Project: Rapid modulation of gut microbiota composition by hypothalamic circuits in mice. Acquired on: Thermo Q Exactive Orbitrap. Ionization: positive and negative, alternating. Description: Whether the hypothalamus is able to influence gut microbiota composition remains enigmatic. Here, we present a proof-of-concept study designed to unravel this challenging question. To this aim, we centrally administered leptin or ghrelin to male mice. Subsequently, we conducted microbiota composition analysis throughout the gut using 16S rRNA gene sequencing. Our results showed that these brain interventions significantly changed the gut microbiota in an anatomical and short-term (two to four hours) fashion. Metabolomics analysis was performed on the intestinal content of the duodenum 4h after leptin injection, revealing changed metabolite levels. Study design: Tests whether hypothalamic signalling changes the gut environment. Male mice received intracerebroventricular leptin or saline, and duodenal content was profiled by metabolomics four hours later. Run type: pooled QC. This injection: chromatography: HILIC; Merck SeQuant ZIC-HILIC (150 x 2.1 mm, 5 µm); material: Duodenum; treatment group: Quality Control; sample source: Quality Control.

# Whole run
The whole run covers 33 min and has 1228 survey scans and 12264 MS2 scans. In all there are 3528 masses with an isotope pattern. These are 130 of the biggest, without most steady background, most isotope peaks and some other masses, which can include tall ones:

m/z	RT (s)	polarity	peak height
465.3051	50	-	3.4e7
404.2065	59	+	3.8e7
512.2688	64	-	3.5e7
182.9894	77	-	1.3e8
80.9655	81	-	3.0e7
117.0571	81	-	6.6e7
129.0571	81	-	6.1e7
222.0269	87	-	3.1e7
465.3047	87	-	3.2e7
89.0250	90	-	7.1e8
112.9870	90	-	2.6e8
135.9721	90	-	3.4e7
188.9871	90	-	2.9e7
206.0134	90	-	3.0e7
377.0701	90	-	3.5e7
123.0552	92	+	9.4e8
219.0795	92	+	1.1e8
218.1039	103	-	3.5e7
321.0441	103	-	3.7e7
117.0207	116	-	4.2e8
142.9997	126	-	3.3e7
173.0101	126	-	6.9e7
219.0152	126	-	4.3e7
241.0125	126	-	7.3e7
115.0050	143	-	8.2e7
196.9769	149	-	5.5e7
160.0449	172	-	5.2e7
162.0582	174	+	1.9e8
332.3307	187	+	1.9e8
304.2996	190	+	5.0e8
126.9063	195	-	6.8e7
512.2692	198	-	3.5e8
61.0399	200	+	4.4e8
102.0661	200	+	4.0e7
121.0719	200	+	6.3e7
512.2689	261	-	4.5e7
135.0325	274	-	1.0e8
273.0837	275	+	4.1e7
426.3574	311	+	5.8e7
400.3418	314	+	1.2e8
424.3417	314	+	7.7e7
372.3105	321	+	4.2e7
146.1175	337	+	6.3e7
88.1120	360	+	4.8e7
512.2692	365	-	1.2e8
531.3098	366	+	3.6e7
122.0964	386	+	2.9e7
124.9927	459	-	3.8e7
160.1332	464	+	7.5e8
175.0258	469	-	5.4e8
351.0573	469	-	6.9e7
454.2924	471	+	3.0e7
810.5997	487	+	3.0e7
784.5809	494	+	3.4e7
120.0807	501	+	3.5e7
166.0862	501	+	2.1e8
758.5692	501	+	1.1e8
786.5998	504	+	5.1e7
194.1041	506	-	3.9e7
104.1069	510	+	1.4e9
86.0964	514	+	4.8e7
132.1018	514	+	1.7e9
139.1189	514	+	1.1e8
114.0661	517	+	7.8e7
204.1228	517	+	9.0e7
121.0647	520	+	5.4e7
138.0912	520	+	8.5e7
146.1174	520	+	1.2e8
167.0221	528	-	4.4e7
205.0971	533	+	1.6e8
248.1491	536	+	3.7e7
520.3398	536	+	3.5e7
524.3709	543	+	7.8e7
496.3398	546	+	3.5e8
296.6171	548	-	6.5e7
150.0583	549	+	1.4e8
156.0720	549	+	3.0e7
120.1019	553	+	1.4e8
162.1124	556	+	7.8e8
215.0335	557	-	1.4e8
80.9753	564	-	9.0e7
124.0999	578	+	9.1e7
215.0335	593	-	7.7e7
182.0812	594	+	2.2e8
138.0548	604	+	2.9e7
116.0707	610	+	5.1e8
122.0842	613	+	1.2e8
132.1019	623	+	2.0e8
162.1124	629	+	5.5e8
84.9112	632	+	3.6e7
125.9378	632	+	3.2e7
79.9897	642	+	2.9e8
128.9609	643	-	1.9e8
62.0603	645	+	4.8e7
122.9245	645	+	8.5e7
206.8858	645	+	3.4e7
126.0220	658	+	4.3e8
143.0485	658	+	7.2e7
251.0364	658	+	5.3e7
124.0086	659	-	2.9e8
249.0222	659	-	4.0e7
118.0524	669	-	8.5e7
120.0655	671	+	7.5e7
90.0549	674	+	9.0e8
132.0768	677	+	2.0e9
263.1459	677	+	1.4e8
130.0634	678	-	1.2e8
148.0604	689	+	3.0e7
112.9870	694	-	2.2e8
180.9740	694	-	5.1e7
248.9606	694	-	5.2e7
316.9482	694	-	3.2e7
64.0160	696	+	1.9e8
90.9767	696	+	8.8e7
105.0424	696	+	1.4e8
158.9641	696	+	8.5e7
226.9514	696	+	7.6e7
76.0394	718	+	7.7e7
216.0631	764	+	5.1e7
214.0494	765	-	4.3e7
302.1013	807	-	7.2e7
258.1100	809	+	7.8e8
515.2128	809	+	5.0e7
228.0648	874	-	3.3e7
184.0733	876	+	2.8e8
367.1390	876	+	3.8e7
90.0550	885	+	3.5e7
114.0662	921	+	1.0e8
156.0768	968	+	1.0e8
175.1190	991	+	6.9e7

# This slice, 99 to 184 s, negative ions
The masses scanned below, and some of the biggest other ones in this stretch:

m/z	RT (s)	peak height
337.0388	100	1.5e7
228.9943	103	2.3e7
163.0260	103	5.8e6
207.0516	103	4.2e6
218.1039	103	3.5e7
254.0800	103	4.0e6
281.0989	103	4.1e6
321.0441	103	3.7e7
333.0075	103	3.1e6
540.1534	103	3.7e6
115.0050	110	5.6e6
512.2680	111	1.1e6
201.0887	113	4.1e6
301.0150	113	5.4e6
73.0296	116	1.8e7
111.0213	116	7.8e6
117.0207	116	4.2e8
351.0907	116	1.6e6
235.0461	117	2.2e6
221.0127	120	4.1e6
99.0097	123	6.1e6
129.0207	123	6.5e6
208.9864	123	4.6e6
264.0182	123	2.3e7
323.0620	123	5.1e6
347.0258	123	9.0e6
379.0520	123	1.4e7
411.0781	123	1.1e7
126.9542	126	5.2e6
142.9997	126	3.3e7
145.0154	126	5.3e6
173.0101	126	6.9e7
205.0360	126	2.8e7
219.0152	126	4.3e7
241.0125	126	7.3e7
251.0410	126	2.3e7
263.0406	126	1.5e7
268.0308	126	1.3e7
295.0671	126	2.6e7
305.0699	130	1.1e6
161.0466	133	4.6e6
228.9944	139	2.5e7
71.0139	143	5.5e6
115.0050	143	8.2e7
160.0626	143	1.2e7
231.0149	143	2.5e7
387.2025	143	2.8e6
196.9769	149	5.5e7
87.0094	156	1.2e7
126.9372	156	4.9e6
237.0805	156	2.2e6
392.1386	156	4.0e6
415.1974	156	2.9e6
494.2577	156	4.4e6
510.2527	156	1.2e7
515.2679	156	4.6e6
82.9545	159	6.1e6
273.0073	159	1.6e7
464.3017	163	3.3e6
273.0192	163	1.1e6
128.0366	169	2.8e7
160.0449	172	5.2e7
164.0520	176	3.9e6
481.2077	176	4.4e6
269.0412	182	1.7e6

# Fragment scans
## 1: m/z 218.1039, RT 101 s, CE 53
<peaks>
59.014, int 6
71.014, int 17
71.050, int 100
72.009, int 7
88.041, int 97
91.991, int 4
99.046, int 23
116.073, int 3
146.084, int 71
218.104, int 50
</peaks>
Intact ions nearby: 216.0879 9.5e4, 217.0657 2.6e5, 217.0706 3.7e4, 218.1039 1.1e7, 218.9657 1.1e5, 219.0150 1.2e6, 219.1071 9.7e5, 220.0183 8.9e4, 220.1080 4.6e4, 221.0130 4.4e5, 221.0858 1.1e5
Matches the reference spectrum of pantothenic acid. Formula C9H17NO5, ion [M-H]-, structure CC(C)(CO)C(O)C(=O)NCCC(=O)O. Compound class: Organic oxygen compounds > Organooxygen compounds.
Assigned peaks: m/z 218.104 C9H16NO5- precursor; m/z 99.046 C5H7O2- (C4H9NO3 lost); m/z 88.041 C3H6NO2- (C6H10O3 lost); m/z 72.009 C2H2NO2- (C7H14O3 lost); m/z 71.050 C4H7O- from *C(C)(C)CO; m/z 71.014 C3H3O2- (C6H13NO3 lost); m/z 59.014 C2H3O2- acetate or sugar cross-ring ion

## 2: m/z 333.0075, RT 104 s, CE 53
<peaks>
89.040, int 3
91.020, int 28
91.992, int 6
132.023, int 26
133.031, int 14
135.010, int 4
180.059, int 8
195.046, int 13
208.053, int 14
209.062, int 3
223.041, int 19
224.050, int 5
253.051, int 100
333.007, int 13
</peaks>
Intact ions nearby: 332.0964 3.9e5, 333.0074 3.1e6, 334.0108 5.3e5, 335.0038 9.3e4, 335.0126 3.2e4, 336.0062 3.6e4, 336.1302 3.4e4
C15H9O7S-; most likely C15H10O7S as [M-H]-. No structure assigned. Confidence 0.99. Likely class: Isoflavonoids.
Assigned peaks: m/z 333.007 C15H9O7S- precursor; m/z 253.051 C15H9O4- (SO3 lost); m/z 208.053 C14H8O2-•; m/z 195.046 C13H7O2- (C2H2O5S lost)
Ranked candidates for C15H10O7S [M-H]-: [3-(4-hydroxyphenyl)-4-oxochromen-7-yl] hydrogen sulfate, O=c1c(-c2ccc(O)cc2)coc2cc(OS(=O)(=O)O)ccc12: 6%; Daidzein 4'-sulfate, O=c1c(-c2ccc(OS(=O)(=O)O)cc2)coc2cc(O)ccc12: 6%; not listed: 88%

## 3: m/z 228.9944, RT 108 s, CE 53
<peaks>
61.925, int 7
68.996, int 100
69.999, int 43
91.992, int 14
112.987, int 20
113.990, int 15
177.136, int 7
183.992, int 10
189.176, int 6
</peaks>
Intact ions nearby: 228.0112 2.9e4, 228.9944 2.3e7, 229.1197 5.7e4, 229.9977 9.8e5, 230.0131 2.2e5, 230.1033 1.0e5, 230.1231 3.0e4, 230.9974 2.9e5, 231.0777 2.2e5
The ion is C4H3F6O4-. Confidence 0.97. Likely class: Organooxygen compounds. This scan alone may not settle the call.
Assigned peaks: m/z 68.996 CF3- (C3H3F3O4 lost)

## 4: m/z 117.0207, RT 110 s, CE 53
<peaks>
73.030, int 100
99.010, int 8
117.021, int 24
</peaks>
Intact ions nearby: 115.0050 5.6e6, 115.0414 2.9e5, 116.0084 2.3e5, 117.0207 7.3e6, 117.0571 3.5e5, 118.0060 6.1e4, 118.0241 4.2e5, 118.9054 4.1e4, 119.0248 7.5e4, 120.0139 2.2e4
Reads as inorganic or metal-containing ion. This scan alone may not settle the call. Confidence 0.78.

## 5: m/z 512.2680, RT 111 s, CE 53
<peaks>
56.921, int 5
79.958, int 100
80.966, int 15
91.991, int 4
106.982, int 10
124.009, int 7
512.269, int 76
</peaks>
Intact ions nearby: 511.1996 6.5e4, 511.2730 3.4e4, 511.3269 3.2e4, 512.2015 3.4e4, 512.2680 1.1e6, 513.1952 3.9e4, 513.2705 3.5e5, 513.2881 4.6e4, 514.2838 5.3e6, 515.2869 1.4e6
C26H42NO7S-; most likely C26H43NO7S as [M-H]-. No structure assigned. Confidence 0.99. Likely class: Steroids and steroid derivatives.
Assigned peaks: m/z 512.269 C26H42NO7S- precursor; m/z 80.966 HO3S-
Ranked candidates for C26H43NO7S [M-H]-: CC(C=CC(=O)NCCS(=O)(=O)O)C1CCC2C3C(O)C(O)C4CC(O)CCC4(C)C3CCC12C: 9%; CC(CCC(=O)NCCS(=O)(=O)O)C1CCC2C3C(O)C=C4CC(O)CCC4(C)C3CC(O)C12C (in silico): 4%; not listed: 87%

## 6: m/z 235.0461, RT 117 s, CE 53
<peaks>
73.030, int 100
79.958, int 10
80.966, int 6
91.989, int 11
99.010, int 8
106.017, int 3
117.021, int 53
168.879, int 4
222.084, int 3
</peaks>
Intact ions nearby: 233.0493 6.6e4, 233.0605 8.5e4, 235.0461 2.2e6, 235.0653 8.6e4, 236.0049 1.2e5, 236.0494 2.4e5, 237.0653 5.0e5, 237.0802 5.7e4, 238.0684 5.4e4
The ion is C8H11O8-. Confidence 0.98.
Assigned peaks: m/z 99.010 C4H3O3- (C4H8O5 lost); m/z 73.030 C3H5O2- (C5H6O6 lost)

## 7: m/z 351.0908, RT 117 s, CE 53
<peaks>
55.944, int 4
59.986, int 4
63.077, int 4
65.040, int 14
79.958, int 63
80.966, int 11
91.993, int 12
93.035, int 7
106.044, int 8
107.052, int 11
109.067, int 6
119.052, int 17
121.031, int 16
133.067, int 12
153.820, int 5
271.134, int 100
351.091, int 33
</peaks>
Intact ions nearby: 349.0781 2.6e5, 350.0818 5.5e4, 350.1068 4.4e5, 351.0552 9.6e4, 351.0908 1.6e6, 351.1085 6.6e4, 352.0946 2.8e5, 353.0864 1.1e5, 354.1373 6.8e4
C17H19O6S-; most likely C17H20O6S as [M-H]-. No structure assigned. Confidence 0.96.
Assigned peaks: m/z 351.091 C17H19O6S- precursor; m/z 271.134 C17H19O3- (SO3 lost); m/z 93.035 C6H5O-; m/z 80.966 HO3S-; m/z 65.040 C5H5-

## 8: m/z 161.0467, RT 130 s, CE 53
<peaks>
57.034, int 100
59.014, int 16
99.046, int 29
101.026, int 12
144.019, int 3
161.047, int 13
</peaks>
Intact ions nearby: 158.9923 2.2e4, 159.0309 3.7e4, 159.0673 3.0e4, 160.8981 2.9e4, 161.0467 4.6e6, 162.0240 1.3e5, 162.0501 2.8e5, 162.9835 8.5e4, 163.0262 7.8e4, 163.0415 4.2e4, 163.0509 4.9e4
The ion is C6H9O5-. Confidence 0.91.
Assigned peaks: m/z 161.047 C6H9O5- precursor; m/z 99.046 C5H7O2- (CH2O3 lost); m/z 59.014 C2H3O2- (C4H6O3 lost); m/z 57.034 C3H5O- (C3H4O4 lost)

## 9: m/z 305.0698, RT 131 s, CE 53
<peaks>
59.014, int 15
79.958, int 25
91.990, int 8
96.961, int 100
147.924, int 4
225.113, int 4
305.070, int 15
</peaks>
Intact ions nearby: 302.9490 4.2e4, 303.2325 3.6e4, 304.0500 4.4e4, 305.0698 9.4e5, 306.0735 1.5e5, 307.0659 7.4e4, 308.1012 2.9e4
C12H17O7S-; most likely C12H18O7S as [M-H]-. No structure assigned. Confidence 0.97.
Assigned peaks: m/z 305.070 C12H17O7S- precursor; m/z 225.113 C12H17O4- (SO3 lost); m/z 96.961 HO4S-; m/z 59.014 C2H3O2-

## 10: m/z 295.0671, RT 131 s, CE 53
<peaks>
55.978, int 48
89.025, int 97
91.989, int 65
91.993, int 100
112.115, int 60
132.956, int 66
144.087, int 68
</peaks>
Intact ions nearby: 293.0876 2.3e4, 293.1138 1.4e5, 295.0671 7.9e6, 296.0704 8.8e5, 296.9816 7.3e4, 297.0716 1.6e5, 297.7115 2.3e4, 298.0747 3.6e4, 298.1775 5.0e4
Ion formula probably C10H15O10-. This scan alone may not settle the call. Some main peaks are unassigned, so the spectrum may be mixed.

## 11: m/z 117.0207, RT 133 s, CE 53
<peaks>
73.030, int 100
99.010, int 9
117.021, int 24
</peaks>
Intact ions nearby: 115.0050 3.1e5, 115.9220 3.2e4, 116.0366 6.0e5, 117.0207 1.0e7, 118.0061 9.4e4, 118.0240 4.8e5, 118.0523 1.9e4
Ion formula probably C5HN4-. This ion alone may not settle the call.

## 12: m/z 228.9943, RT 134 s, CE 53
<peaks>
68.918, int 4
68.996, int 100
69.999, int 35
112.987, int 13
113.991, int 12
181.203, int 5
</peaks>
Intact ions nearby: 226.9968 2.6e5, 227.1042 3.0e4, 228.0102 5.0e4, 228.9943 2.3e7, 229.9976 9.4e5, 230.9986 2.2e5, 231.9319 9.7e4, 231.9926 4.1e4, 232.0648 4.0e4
The ion is C4H3F6O4-. Confidence 0.97. Likely class: Organooxygen compounds. This scan alone may not settle the call.
Assigned peaks: m/z 68.996 CF3- (C3H3F3O4 lost)

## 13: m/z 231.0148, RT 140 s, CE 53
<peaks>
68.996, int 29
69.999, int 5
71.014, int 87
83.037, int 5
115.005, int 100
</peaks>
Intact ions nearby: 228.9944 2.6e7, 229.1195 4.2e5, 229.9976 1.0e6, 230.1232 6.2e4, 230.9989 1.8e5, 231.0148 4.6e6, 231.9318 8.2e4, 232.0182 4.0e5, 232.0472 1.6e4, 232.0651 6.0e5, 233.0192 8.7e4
Ion formula probably C8H7O8-.

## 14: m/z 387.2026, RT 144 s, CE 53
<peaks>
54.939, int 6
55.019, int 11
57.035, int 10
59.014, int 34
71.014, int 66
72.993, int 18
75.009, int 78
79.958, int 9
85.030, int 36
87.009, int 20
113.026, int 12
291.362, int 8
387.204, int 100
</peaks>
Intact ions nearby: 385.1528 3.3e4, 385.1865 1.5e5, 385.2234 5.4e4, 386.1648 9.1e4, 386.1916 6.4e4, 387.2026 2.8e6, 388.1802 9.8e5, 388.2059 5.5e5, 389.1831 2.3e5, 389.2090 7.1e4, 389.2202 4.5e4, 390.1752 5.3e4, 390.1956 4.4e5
C19H31O8-; most likely C19H32O8 as [M-H]-. No structure assigned. Confidence 0.88.
Assigned peaks: m/z 387.204 C19H31O8- precursor; m/z 87.009 C3H3O3-; m/z 85.030 C4H5O2-; m/z 75.009 C2H3O3-; m/z 72.993 C2HO3-; m/z 71.014 C3H3O2-; m/z 59.014 C2H3O2-; m/z 57.035 C3H5O-; m/z 55.019 C3H3O-

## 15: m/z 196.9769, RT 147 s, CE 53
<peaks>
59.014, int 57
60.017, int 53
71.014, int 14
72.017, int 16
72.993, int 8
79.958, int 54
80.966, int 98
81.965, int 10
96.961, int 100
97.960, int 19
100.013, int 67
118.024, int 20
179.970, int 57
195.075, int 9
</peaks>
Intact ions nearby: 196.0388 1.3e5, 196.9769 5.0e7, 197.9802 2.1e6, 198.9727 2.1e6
Low-mass fragments fit 72.993 C2HO3-, 71.014 C3H3O2-, 59.014 C2H3O2-.

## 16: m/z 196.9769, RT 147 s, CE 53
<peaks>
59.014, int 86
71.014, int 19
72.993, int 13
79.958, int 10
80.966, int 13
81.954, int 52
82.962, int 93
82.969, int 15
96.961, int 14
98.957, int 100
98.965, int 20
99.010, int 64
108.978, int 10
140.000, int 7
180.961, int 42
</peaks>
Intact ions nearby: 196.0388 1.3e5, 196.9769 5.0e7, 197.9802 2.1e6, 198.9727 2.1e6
Low-mass fragments fit 72.993 C2HO3-, 71.014 C3H3O2-, 59.014 C2H3O2-.

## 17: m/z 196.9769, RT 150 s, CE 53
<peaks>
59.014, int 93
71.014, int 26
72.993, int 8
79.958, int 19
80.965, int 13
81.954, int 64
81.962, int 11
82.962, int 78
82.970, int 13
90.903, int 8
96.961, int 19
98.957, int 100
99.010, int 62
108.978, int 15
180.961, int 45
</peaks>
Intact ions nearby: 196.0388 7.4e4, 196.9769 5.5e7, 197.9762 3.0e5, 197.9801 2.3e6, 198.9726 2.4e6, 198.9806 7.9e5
Low-mass fragments fit 72.993 C2HO3-, 71.014 C3H3O2-, 59.014 C2H3O2-.

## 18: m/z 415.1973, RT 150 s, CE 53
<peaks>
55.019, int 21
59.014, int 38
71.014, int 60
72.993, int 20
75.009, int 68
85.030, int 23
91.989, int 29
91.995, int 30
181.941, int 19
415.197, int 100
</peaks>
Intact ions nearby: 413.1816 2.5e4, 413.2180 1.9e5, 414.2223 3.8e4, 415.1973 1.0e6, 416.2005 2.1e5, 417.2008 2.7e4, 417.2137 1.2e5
C20H31O9-; most likely C20H32O9 as [M-H]-. No structure assigned. Confidence 0.90.
Assigned peaks: m/z 415.197 C20H31O9- precursor; m/z 85.030 C4H5O2-; m/z 75.009 C2H3O3-; m/z 72.993 C2HO3-; m/z 71.014 C3H3O2-; m/z 59.014 C2H3O2-; m/z 55.019 C3H3O-

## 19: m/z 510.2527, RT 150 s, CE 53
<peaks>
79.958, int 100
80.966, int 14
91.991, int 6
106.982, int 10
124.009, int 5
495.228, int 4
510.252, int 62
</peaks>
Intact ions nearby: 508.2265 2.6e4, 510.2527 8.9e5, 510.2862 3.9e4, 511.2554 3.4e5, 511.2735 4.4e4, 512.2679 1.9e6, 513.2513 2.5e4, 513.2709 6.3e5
Ion formula probably C26H40NO7S-. Confidence 0.68. Likely class: Steroids and steroid derivatives.
Assigned peaks: m/z 510.252 C26H40NO7S- precursor; m/z 80.966 HO3S-

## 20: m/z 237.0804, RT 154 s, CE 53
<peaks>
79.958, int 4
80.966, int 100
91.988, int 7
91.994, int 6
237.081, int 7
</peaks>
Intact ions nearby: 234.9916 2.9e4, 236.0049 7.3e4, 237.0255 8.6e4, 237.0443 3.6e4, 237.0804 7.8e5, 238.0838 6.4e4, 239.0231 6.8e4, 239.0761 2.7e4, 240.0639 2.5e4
C9H17O5S-; most likely C9H18O5S as [M-H]-. No structure assigned. Confidence 0.97.
Assigned peaks: m/z 237.081 C9H17O5S- precursor; m/z 80.966 HO3S- (C9H16O2 lost)
Ranked candidates for C9H18O5S [M-H]-: CCCCCCOC(=O)CCS(=O)(=O)O (in silico): 12%; not listed: 88%

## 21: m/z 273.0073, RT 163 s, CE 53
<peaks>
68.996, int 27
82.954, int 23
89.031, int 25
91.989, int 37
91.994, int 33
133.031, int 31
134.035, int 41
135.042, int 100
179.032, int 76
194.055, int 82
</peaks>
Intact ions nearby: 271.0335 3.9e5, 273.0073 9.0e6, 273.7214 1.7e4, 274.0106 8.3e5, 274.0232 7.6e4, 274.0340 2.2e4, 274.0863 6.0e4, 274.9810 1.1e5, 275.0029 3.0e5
C10H9O7S-; most likely C10H10O7S as [M-H]-. No structure assigned. Some main peaks are unassigned, so the spectrum may be mixed.

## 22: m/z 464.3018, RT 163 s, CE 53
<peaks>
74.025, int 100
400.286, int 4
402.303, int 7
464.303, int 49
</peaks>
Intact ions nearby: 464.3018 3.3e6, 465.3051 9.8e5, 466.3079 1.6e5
glycocholic acid, C26H43NO6, [M-H]-, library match (level 2). SMILES CC(CCC(=O)NCC(=O)O)C1CCC2C3C(O)CC4CC(O)CCC4(C)C3CC(O)C12C. Class: Lipids and lipid-like molecules / Steroids and steroid derivatives.
Assigned peaks: m/z 464.303 C26H42NO6- precursor; m/z 400.286 C25H38NO3- (CH2O2 + H2O lost); m/z 74.025 C2H4NO2- glycinate

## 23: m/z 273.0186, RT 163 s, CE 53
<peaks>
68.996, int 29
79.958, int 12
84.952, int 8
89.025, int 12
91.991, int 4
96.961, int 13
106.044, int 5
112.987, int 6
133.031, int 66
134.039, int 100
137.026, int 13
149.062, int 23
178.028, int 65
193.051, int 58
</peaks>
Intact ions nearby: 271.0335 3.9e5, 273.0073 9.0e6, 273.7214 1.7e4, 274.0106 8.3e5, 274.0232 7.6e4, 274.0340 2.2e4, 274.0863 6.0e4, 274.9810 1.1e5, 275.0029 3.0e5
Precursor loses HPO3 to 193.051. Low-mass fragments fit 89.025 C3H5O3-. The spectrum may be mixed.

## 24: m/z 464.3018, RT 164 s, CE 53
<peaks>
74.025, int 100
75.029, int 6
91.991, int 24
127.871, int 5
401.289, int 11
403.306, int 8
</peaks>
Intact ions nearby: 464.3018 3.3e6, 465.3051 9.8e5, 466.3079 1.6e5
C26H42NO6-; most likely C26H43NO6 as [M-H]-. No structure assigned. Confidence 0.95. Likely class: Steroids and steroid derivatives.
Assigned peaks: m/z 74.025 C2H4NO2-
Ranked candidates for C26H43NO6 [M-H]-: glycohyocholic acid, CC(CCC(=O)NCC(=O)O)C1CCC2C3C(O)C(O)C4CC(O)CCC4(C)C3CCC12C: 8%; glycocholic acid, CC(CCC(=O)NCC(=O)O)C1CCC2C3C(O)CC4CC(O)CCC4(C)C3CC(O)C12C: 5%; CC(CCC(=O)NCC(=O)O)C1CCC2C3CC(O)C4CC(O)CCC4(C)C3CC(O)C12C: 4%; CC(CCC(=O)NCC(=O)O)C1CCC2C3(O)CCC4CC(O)CCC4(C)C3CC(O)C12C: 3%; not listed: 80%

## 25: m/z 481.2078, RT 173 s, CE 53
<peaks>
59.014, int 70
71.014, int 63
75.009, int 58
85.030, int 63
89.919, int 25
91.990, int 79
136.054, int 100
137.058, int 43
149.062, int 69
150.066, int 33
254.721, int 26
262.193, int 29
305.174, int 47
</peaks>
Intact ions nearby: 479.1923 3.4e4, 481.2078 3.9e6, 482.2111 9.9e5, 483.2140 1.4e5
Ion formula probably C24H33O10-. This scan alone may not settle the call.

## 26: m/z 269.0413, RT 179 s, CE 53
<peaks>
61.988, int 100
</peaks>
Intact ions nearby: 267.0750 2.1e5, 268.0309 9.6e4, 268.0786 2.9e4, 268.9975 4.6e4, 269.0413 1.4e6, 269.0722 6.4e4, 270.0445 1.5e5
The ion is C10H9N2O7-. Confidence 0.93.

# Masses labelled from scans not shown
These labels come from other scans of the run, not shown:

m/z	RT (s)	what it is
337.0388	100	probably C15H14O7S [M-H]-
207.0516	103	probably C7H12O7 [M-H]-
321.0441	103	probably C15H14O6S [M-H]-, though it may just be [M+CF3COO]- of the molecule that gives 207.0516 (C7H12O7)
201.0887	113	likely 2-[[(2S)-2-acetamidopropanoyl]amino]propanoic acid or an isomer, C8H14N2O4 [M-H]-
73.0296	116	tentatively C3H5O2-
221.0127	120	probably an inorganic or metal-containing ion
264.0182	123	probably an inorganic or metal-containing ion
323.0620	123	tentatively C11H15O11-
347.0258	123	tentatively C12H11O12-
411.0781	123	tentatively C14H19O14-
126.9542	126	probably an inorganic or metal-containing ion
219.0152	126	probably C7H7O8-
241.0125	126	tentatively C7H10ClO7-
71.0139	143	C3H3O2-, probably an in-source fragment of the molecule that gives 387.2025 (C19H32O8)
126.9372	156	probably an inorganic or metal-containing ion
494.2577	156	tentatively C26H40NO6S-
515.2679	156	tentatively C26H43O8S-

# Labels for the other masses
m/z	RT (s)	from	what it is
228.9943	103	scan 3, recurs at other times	probably C4H3F6O4- (perhaps background, or a peak's tail)
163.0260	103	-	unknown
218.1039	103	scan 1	putatively pantothenic acid, C9H17NO5 [M-H]-
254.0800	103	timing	probably [M+Cl]- of the molecule that gives 218.1039 (putatively pantothenic acid)
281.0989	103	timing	probably [M+NO3]- of the molecule that gives 218.1039 (putatively pantothenic acid)
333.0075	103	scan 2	probably C15H10O7S [M-H]-
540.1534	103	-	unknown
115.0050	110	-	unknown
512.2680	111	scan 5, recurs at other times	probably C26H43NO7S [M-H]- (perhaps background, or a peak's tail)
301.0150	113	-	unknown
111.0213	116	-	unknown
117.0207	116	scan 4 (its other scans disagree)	probably an inorganic or metal-containing ion
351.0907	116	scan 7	probably C17H20O6S [M-H]-
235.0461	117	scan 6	C8H11O8-
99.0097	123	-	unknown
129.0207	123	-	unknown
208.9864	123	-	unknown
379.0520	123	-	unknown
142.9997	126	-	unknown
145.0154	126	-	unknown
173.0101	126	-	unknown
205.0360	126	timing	probably [M-H]- of the molecule that gives 241.0125 (tentatively C7H10O7)
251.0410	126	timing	probably [M+HCOO]- of the molecule that gives 241.0125 (tentatively C7H10O7)
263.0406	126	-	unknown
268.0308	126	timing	probably [M+NO3]- of the molecule that gives 241.0125 (tentatively C7H10O7)
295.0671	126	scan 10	tentatively C10H15O10- (the spectrum may be mixed)
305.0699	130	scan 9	probably C12H18O7S [M-H]-
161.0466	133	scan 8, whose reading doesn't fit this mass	unknown
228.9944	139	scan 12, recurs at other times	probably C4H3F6O4- (perhaps background, or a peak's tail)
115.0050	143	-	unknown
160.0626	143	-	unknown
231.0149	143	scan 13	tentatively C8H7O8-
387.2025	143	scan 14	probably C19H32O8 [M-H]-
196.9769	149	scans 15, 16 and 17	unknown
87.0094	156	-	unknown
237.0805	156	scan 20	probably C9H18O5S [M-H]-
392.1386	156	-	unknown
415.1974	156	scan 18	probably C20H32O9 [M-H]-
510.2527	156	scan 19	tentatively C26H40NO7S-
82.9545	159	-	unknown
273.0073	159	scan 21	probably C10H10O7S [M-H]- (the spectrum may be mixed)
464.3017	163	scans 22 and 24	putatively glycocholic acid, C26H43NO6 [M-H]-
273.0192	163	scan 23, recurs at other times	unknown (perhaps background, or a peak's tail)
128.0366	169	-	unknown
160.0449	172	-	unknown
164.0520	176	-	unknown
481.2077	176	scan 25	tentatively C24H33O10-
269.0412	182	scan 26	C10H9N2O7-

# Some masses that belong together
- At 103 s, 3 masses probably come from one molecule, putatively pantothenic acid (C9H17NO5): 218.1039 [M-H]-, 254.0800 [M+Cl]- and 281.0989 [M+NO3]-.
- At 126 s, 4 masses probably come from one molecule, C7H10O7: 241.0125 [M+Cl]-, 205.0360 [M-H]-, 251.0410 [M+HCOO]- and 268.0308 [M+NO3]-.
- At 143 s, 2 masses probably come from one molecule, C19H32O8: 387.2025 [M-H]- and 71.0139 fragment.